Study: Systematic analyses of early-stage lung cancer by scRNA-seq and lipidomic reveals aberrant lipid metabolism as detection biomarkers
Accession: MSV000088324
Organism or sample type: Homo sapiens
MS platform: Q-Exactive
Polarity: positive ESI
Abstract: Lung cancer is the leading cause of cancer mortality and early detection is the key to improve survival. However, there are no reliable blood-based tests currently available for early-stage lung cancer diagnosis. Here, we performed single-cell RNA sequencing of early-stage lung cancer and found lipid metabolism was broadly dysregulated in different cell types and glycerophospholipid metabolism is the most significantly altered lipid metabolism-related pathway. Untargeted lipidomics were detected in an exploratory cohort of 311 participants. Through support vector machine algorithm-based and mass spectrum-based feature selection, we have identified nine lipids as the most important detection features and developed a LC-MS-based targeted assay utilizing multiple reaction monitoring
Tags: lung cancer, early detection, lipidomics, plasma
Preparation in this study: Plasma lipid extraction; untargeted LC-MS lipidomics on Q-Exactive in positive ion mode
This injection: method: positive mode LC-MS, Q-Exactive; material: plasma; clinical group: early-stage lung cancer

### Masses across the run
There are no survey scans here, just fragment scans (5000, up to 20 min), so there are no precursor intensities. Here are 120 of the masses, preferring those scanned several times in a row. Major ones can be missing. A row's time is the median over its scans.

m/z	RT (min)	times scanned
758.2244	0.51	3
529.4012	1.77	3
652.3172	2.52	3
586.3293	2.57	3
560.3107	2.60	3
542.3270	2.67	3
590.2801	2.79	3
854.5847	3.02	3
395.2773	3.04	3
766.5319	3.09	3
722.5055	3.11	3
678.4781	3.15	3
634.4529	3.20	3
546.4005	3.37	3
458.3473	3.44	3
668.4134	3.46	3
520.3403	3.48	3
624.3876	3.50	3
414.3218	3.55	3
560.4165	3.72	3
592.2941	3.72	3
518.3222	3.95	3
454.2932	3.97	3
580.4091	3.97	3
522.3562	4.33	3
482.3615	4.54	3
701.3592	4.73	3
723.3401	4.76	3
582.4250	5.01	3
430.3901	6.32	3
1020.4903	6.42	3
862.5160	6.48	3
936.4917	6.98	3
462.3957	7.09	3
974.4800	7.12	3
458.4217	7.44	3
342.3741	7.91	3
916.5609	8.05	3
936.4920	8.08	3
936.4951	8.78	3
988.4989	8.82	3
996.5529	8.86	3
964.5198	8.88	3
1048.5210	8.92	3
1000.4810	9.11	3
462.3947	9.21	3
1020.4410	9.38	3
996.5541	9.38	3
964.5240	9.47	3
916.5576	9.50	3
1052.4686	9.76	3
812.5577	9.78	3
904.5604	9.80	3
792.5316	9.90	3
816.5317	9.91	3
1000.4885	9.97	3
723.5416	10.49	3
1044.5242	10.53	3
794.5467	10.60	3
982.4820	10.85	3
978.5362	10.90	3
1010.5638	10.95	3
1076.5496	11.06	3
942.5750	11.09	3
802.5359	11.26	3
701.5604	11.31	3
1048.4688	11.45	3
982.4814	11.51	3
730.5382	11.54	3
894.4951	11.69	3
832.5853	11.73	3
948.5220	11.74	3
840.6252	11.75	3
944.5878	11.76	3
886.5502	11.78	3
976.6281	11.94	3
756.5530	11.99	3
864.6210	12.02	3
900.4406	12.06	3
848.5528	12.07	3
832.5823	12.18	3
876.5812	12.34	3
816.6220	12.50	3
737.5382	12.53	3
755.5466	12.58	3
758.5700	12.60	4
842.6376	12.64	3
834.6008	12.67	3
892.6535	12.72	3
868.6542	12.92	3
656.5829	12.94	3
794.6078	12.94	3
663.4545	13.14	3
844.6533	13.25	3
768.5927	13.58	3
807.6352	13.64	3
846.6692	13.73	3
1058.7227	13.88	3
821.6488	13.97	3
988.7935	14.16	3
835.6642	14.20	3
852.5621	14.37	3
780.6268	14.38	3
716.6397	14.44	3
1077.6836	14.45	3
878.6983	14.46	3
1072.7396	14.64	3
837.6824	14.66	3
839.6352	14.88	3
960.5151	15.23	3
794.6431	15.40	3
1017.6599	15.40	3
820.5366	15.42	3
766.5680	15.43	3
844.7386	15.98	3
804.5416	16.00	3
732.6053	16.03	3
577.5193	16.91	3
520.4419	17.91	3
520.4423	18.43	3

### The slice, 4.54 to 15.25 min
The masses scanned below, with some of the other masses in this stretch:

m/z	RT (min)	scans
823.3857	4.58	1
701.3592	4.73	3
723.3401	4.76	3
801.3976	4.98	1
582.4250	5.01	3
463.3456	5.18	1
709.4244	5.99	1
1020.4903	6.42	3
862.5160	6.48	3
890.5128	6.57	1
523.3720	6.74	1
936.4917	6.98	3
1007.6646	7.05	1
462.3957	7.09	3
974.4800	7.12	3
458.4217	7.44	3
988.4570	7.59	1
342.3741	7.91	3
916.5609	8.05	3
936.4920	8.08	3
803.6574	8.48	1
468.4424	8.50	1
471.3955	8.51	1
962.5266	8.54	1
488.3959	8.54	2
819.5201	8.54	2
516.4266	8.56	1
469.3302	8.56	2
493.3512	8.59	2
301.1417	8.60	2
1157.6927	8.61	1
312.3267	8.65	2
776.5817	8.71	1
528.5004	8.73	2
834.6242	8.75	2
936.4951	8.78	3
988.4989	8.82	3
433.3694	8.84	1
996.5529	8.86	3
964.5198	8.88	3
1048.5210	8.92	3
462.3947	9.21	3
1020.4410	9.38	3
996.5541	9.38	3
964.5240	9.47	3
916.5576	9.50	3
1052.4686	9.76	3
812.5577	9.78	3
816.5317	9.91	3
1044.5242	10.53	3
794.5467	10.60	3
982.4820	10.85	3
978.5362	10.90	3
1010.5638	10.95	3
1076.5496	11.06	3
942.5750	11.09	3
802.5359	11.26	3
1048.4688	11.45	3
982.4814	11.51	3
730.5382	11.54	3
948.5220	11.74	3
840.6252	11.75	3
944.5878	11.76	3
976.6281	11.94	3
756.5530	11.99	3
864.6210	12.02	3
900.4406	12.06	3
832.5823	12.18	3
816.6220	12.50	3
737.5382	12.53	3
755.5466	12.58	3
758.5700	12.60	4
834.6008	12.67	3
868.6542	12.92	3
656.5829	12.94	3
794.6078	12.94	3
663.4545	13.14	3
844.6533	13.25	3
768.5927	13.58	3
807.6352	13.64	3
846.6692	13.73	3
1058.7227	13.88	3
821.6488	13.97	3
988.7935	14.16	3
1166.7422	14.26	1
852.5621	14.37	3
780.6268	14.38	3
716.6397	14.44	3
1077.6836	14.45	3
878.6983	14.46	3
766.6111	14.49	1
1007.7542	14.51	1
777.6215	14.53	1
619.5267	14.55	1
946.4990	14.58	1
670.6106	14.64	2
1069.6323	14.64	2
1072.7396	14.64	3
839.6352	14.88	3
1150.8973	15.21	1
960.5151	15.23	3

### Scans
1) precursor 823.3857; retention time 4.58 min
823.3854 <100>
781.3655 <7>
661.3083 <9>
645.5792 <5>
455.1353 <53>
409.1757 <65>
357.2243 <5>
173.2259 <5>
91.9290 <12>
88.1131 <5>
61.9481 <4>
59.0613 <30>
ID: Small ions: 88.1131 C5H14N+, 59.0613 C2H7N2+.

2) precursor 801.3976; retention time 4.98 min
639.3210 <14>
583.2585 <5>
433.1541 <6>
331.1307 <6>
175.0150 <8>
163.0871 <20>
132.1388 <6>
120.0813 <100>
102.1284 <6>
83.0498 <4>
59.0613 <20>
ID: Small ions: 132.1388 C7H18NO+, 120.0813 C8H10N+, 102.1284 C6H16N+, 59.0613 C2H7N2+. Often a marker: 120.0813 (phenylalanine immonium); isomers are possible.

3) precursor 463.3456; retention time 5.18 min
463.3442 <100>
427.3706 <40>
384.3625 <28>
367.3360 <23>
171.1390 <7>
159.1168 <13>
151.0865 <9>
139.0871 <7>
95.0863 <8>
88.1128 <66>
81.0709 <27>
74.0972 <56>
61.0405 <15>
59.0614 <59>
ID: Precursor loses HCl to 427.3706. Small ions: 95.0863 C7H11+, 88.1128 C5H14N+, 81.0709 C6H9+, 74.0972 C4H12N+, 59.0614 C2H7N2+.

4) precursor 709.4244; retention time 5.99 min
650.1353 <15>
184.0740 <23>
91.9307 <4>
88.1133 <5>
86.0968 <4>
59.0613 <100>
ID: Small ions: 88.1133 C5H14N+, 59.0613 C2H7N2+.

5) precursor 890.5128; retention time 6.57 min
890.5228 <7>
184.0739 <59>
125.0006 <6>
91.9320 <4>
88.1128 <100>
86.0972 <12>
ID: Small ions: 88.1128 C5H14N+, 86.0972 C5H12N+.

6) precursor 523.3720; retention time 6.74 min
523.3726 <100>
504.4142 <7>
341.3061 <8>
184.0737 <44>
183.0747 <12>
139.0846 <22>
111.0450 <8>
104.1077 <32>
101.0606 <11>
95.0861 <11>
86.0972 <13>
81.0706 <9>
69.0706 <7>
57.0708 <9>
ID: Small ions: 104.1077 C5H14NO+, 95.0861 C7H11+, 86.0972 C5H12N+, 81.0706 C6H9+, 69.0706 C5H9+, 57.0708 C4H9+. Often a marker: 104.1077 (choline); isomers are possible.

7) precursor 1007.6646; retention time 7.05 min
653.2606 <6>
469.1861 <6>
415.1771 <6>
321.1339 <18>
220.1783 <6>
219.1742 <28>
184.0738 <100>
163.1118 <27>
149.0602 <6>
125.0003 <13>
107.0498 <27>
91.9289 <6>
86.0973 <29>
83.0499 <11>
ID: Small ions: 86.0973 C5H12N+, 83.0499 C5H7O+.

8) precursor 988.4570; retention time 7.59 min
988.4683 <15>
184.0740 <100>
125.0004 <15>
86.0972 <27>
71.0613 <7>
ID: Small ions: 86.0972 C5H12N+, 71.0613 C3H7N2+.

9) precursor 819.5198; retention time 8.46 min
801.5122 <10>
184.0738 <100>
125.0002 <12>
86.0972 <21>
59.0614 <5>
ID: Small ions: 86.0972 C5H12N+, 59.0614 C2H7N2+.

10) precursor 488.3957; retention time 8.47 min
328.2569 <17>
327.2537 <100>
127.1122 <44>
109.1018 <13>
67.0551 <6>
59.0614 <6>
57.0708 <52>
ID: Tentative composition C27H54NO6+.
Peak assignments:
57.0708 = C4H9+
67.0551 = C5H7+
109.1018 = C8H13+
127.1122 = C8H15O+
327.2537 = C19H35O4+

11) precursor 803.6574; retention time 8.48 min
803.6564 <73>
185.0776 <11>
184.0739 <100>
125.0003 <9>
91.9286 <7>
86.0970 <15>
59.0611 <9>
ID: Small ions: 86.0970 C5H12N+, 59.0611 C2H7N2+.

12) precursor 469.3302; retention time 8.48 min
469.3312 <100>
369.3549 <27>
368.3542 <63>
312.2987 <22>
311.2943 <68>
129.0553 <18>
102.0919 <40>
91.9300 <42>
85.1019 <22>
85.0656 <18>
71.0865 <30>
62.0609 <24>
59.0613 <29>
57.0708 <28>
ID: Tentative composition C28H46NaO4+. This ion alone may not settle the call. Confidence 0.73.
Peak assignments:
57.0708 = C4H9+
71.0865 = C5H11+
85.0656 = C5H9O+
85.1019 = C6H13+
129.0553 = C6H9O3+
311.2943 = C20H39O2+
469.3312 = C28H46NaO4+ precursor

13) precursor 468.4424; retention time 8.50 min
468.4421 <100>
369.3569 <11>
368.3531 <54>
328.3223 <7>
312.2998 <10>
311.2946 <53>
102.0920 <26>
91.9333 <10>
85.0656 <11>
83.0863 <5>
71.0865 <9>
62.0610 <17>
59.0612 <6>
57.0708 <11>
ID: [M+H]+ of C29H57NO3; a weak lead is CCCCCCCCCCCCCCCCCC(=O)OCCN1C(C)(C)CC(O)CC1(C)C or something close to it. Confidence 0.69. Likely class: Fatty Acyls.
Peak assignments:
57.0708 = C4H9+
62.0610 = C2H8NO+
71.0865 = C5H11+
83.0863 = C6H11+
85.0656 = C5H9O+
102.0920 = C5H12NO+
311.2946 = C20H39O2+
328.3223 = C20H42NO2+
368.3531 = C23H46NO2+
468.4421 = C29H58NO3+ precursor

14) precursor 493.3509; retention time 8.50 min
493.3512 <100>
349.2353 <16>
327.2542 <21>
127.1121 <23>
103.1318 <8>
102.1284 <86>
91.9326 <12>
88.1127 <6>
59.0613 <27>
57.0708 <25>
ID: Ion formula C27H50NaO6+; adduct and structure open.

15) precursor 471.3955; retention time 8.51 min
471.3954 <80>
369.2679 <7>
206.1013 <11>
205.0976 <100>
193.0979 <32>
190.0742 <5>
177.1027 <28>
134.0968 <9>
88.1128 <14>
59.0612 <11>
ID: Tentative formulas, best first: C30H51N2O2+ 0.72. If right, neutral C30H50N2O2, [M+H]+. If C30H51N2O2+: peaks explained: 205.0976 C11H13N2O2+, 193.0979 C10H13N2O2+, 177.1027 C10H13N2O+, 134.0968 C9H12N+, 88.1128 C5H14N+, 59.0612 C2H7N2+.

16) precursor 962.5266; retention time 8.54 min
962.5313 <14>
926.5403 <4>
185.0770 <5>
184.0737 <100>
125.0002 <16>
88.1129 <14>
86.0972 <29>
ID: Small ions: 88.1129 C5H14N+, 86.0972 C5H12N+.

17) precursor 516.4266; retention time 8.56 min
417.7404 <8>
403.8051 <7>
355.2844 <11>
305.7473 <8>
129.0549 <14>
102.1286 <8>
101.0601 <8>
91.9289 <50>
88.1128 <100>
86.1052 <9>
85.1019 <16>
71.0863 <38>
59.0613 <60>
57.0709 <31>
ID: Ion formula C29H58NO6+; adduct and structure open. A better scan would help confirm this. Confidence 0.95.
Peak assignments:
57.0709 = C4H9+
71.0863 = C5H11+
85.1019 = C6H13+
101.0601 = C5H9O2+
129.0549 = C6H9O3+
355.2844 = C21H39O4+

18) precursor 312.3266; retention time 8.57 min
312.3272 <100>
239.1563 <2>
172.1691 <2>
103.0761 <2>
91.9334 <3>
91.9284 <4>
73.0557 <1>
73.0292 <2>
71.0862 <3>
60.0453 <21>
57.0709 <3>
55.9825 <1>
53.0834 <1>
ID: Tentative composition C20H42NO+. A better scan would help confirm this. Confidence 0.87.
Peak assignments:
57.0709 = C4H9+
60.0453 = C2H6NO+
71.0862 = C5H11+
312.3272 = C20H42NO+ precursor
Structure candidates for C20H41NO [M+H]+, most likely first:
N-octadecylacetamide, CCCCCCCCCCCCCCCCCCNC(C)=O, p=0.07
4-hexadecylmorpholine, CCCCCCCCCCCCCCCCN1CCOCC1, p=0.04
other, p=0.89

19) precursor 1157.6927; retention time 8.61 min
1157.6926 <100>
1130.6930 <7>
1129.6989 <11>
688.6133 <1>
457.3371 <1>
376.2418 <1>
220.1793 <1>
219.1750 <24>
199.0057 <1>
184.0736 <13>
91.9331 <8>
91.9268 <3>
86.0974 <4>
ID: Precursor loses CO to 1129.6989. Small ions: 86.0974 C5H12N+.

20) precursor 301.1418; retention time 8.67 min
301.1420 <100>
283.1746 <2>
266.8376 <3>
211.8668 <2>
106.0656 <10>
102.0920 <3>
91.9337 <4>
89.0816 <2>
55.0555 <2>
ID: Small ions: 106.0656 C7H8N+, 55.0555 C4H7+.

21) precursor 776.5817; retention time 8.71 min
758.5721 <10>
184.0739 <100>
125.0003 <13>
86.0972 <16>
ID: Likely formula C42H82NO9P ([M+H]+, ion C42H83NO9P+). Confidence 0.84.
Peak assignments:
86.0972 = C5H12N+
125.0003 = C2H6O4P+
758.5721 = C42H81NO8P+ (loss of H2O)

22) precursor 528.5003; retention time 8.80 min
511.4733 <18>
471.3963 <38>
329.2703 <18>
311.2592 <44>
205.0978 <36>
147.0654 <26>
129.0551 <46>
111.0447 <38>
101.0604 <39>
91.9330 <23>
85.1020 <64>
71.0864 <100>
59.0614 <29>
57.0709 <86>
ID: Likely formula C32H62O4 ([M+NH4]+, ion C32H66NO4+). Confidence 0.87. Likely class: Fatty Acyls.
Peak assignments:
57.0709 = C4H9+
71.0864 = C5H11+
85.1020 = C6H13+
101.0604 = C5H9O2+
111.0447 = C6H7O2+
129.0551 = C6H9O3+
147.0654 = C6H11O4+
329.2703 = C19H37O4+
511.4733 = C32H63O4+ (loss of NH3)
Structure candidates for C32H62O4 [M+NH4]+, most likely first:
bis(11-methyldodecyl) hexanedioate, CC(C)CCCCCCCCCCOC(=O)CCCCC(=O)OCCCCCCCCCCC(C)C, p=0.16
ditridecyl hexanedioate, CCCCCCCCCCCCCOC(=O)CCCCC(=O)OCCCCCCCCCCCCC, p=0.12
other, p=0.72

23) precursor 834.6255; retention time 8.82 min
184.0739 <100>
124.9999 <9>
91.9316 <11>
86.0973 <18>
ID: A weak lead: PC 37:1;O2, C45H88NO10P, [M+H]+. Confidence 0.50.
Peak assignments:
86.0973 = C5H12N+
124.9999 = C2H6O4P+

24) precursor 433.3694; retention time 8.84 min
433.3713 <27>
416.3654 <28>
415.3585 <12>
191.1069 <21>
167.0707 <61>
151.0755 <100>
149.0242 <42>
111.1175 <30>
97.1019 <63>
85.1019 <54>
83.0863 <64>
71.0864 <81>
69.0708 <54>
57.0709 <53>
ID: Ion formula C28H49O3+; adduct and structure open. A better scan would help confirm this. Confidence 0.94.
Peak assignments:
57.0709 = C4H9+
69.0708 = C5H9+
71.0864 = C5H11+
83.0863 = C6H11+
85.1019 = C6H13+
97.1019 = C7H13+
111.1175 = C8H15+
151.0755 = C9H11O2+
167.0707 = C9H11O3+
191.1069 = C12H15O2+
415.3585 = C28H47O2+ (loss of H2O)
416.3654 = C28H48O2+•
433.3713 = C28H49O3+ precursor
Structure candidates for C28H48O3 [M+H]+, most likely first:
beta-Tocopheryl quinone, CC1=CC(=O)C(C)=C(CCC(C)(O)CCCC(C)CCCC(C)CCCC(C)C)C1=O, p=0.09
CC1=C(C)C2(O)OC(C)(CCCC(C)CCCC(C)CCCC(C)C)CCC2=CC1=O, p=0.09
gamma-tocopherylquinone, CC1=C(C)C(=O)C(CCC(C)(O)CCCC(C)CCCC(C)CCCC(C)C)=CC1=O, p=0.05
other, p=0.77

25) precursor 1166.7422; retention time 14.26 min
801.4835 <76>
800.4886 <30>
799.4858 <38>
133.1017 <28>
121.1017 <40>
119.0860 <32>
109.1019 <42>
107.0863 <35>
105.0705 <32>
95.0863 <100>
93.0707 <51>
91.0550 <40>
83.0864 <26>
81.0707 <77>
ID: Small ions: 133.1017 C10H13+, 121.1017 C9H13+, 119.0860 C9H11+, 109.1019 C8H13+, 107.0863 C8H11+, 105.0705 C8H9+, 95.0863 C7H11+, 93.0707 C7H9+, 91.0550 C7H7+, 83.0864 C6H11+, 81.0707 C6H9+. Often a marker: 91.0550 (benzyl or tropylium); isomers are possible.

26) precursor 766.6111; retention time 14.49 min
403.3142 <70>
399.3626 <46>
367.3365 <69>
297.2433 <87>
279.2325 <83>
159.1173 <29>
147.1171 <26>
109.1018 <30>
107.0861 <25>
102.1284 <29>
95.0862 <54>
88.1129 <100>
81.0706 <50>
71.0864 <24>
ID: Small ions: 159.1173 C12H15+, 147.1171 C11H15+, 109.1018 C8H13+, 107.0861 C8H11+, 102.1284 C6H16N+, 95.0862 C7H11+, 88.1129 C5H14N+, 81.0706 C6H9+, 71.0864 C5H11+.

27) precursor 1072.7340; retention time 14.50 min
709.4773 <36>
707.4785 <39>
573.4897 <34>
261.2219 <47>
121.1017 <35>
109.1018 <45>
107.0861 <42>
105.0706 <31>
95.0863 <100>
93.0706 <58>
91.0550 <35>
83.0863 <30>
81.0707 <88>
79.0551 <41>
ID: Small ions: 121.1017 C9H13+, 109.1018 C8H13+, 107.0861 C8H11+, 105.0706 C8H9+, 95.0863 C7H11+, 93.0706 C7H9+, 91.0550 C7H7+, 83.0863 C6H11+, 81.0707 C6H9+, 79.0551 C6H7+. Often a marker: 91.0550 (benzyl or tropylium); isomers are possible.

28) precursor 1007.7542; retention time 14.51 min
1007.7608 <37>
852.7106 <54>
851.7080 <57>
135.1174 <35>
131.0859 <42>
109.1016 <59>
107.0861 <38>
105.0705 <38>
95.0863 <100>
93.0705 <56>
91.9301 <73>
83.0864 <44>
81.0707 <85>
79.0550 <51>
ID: Small ions: 135.1174 C10H15+, 131.0859 C10H11+, 109.1016 C8H13+, 107.0861 C8H11+, 105.0705 C8H9+, 95.0863 C7H11+, 93.0705 C7H9+, 83.0864 C6H11+, 81.0707 C6H9+, 79.0550 C6H7+.

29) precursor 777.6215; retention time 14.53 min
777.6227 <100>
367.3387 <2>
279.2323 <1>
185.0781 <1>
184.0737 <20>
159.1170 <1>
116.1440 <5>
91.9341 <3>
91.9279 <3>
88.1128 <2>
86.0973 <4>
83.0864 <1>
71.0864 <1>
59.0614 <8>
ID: Small ions: 159.1170 C12H15+, 116.1440 C7H18N+, 88.1128 C5H14N+, 86.0973 C5H12N+, 83.0864 C6H11+, 71.0864 C5H11+, 59.0614 C2H7N2+.

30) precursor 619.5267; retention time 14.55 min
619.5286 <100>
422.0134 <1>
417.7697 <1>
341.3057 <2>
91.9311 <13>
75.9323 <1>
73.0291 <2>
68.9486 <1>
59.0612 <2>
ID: Ion formula C37H72NaO5+; adduct and structure open. This ion alone may not settle the call.

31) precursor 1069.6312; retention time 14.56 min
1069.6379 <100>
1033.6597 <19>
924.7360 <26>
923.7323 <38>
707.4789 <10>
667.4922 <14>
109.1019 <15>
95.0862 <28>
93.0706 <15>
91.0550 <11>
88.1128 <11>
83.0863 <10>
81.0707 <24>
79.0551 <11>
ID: Precursor loses HCl to 1033.6597. Small ions: 109.1019 C8H13+, 95.0862 C7H11+, 93.0706 C7H9+, 91.0550 C7H7+, 88.1128 C5H14N+, 83.0863 C6H11+, 81.0707 C6H9+, 79.0551 C6H7+. Often a marker: 91.0550 (benzyl or tropylium); isomers are possible.

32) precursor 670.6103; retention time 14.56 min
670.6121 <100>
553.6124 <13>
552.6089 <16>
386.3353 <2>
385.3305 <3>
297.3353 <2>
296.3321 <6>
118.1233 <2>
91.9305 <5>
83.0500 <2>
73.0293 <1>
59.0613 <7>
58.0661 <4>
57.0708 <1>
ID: Ion formula C42H81NNaO3+; adduct and structure open. This ion alone may not settle the call.

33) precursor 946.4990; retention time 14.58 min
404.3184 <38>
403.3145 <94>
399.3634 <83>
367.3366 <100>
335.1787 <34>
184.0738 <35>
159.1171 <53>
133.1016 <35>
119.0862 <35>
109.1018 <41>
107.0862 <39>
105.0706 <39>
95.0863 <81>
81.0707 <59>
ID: Small ions: 159.1171 C12H15+, 133.1016 C10H13+, 119.0862 C9H11+, 109.1018 C8H13+, 107.0862 C8H11+, 105.0706 C8H9+, 95.0863 C7H11+, 81.0707 C6H9+.

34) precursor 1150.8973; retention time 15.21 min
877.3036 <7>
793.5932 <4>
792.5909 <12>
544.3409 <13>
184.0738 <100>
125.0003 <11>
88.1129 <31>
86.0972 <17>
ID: Small ions: 88.1129 C5H14N+, 86.0972 C5H12N+.

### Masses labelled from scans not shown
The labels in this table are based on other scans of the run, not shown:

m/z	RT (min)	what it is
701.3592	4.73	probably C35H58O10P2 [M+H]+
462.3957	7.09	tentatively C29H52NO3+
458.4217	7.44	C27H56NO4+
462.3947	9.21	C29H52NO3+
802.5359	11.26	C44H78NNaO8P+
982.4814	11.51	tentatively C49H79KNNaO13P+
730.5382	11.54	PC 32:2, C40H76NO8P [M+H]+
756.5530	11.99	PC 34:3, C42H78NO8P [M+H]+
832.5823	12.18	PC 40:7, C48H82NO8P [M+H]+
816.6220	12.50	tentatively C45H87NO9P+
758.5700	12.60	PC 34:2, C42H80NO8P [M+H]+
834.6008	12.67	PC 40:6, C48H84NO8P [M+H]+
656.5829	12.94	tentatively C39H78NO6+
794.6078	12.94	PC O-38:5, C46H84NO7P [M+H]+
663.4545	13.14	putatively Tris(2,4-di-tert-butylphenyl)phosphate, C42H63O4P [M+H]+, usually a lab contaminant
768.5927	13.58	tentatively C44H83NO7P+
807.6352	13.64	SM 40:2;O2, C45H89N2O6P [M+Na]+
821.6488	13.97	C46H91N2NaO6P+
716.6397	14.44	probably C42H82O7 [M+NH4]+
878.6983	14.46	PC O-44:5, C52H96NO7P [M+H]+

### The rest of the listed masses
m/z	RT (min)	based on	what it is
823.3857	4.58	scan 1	no label
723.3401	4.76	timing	probably [M+Na]+ of the molecule that gives 701.3592 (C35H58O10P2)
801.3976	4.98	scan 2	no label
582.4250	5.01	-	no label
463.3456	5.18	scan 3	no label
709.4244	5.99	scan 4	no label
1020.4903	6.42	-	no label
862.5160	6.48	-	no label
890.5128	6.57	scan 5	no label
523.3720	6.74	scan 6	no label
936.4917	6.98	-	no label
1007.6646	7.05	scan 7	no label
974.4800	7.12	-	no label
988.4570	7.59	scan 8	no label
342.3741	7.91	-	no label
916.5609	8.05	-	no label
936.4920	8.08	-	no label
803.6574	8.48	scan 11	no label
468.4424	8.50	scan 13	tentatively CCCCCCCCCCCCCCCCCC(=O)OCCN1C(C)(C)CC(O)CC1(C)C or an isomer, C29H57NO3 [M+H]+, usually a lab contaminant
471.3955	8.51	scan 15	no label
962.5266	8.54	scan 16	no label
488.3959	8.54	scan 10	tentatively C27H54NO6+
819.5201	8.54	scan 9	no label
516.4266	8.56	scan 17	probably C29H58NO6+
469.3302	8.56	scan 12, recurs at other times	tentatively C28H46NaO4+ (perhaps background, or a peak's tail)
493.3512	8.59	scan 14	probably C27H50NaO6+
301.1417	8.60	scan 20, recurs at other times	no label (perhaps background, or a peak's tail)
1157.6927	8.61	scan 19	no label
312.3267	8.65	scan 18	tentatively C20H42NO+
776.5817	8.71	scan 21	probably C42H82NO9P [M+H]+
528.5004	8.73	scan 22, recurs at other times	probably C32H62O4 [M+NH4]+ (perhaps background, or a peak's tail)
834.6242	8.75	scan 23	tentatively PC 37:1;O2, C45H88NO10P [M+H]+
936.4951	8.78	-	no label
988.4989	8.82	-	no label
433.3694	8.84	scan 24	probably C28H49O3+
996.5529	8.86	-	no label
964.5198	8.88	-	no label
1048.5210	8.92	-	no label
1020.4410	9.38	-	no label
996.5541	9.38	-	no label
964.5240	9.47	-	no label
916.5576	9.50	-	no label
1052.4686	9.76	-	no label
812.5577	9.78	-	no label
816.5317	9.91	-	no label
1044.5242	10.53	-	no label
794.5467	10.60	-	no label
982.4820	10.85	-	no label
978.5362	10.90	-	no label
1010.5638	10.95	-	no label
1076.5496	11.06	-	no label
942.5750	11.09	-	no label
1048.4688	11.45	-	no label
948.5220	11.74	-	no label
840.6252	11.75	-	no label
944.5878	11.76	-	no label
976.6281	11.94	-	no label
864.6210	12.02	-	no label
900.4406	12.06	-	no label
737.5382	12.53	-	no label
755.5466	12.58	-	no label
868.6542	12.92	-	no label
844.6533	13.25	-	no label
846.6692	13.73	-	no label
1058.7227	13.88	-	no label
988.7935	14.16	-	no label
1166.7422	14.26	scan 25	no label
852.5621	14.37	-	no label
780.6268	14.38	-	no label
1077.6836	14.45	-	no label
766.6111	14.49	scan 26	no label
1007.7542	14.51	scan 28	no label
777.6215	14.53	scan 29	no label
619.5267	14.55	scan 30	probably C37H72NaO5+
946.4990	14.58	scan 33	no label
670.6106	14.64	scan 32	probably C42H81NNaO3+
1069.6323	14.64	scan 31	no label
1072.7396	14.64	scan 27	no label
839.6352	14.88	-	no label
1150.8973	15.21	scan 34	no label
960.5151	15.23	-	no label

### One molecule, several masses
- At 4.73 min, 2 masses probably come from one molecule, C35H58O10P2: 701.3592 [M+H]+ and 723.3401 [M+Na]+.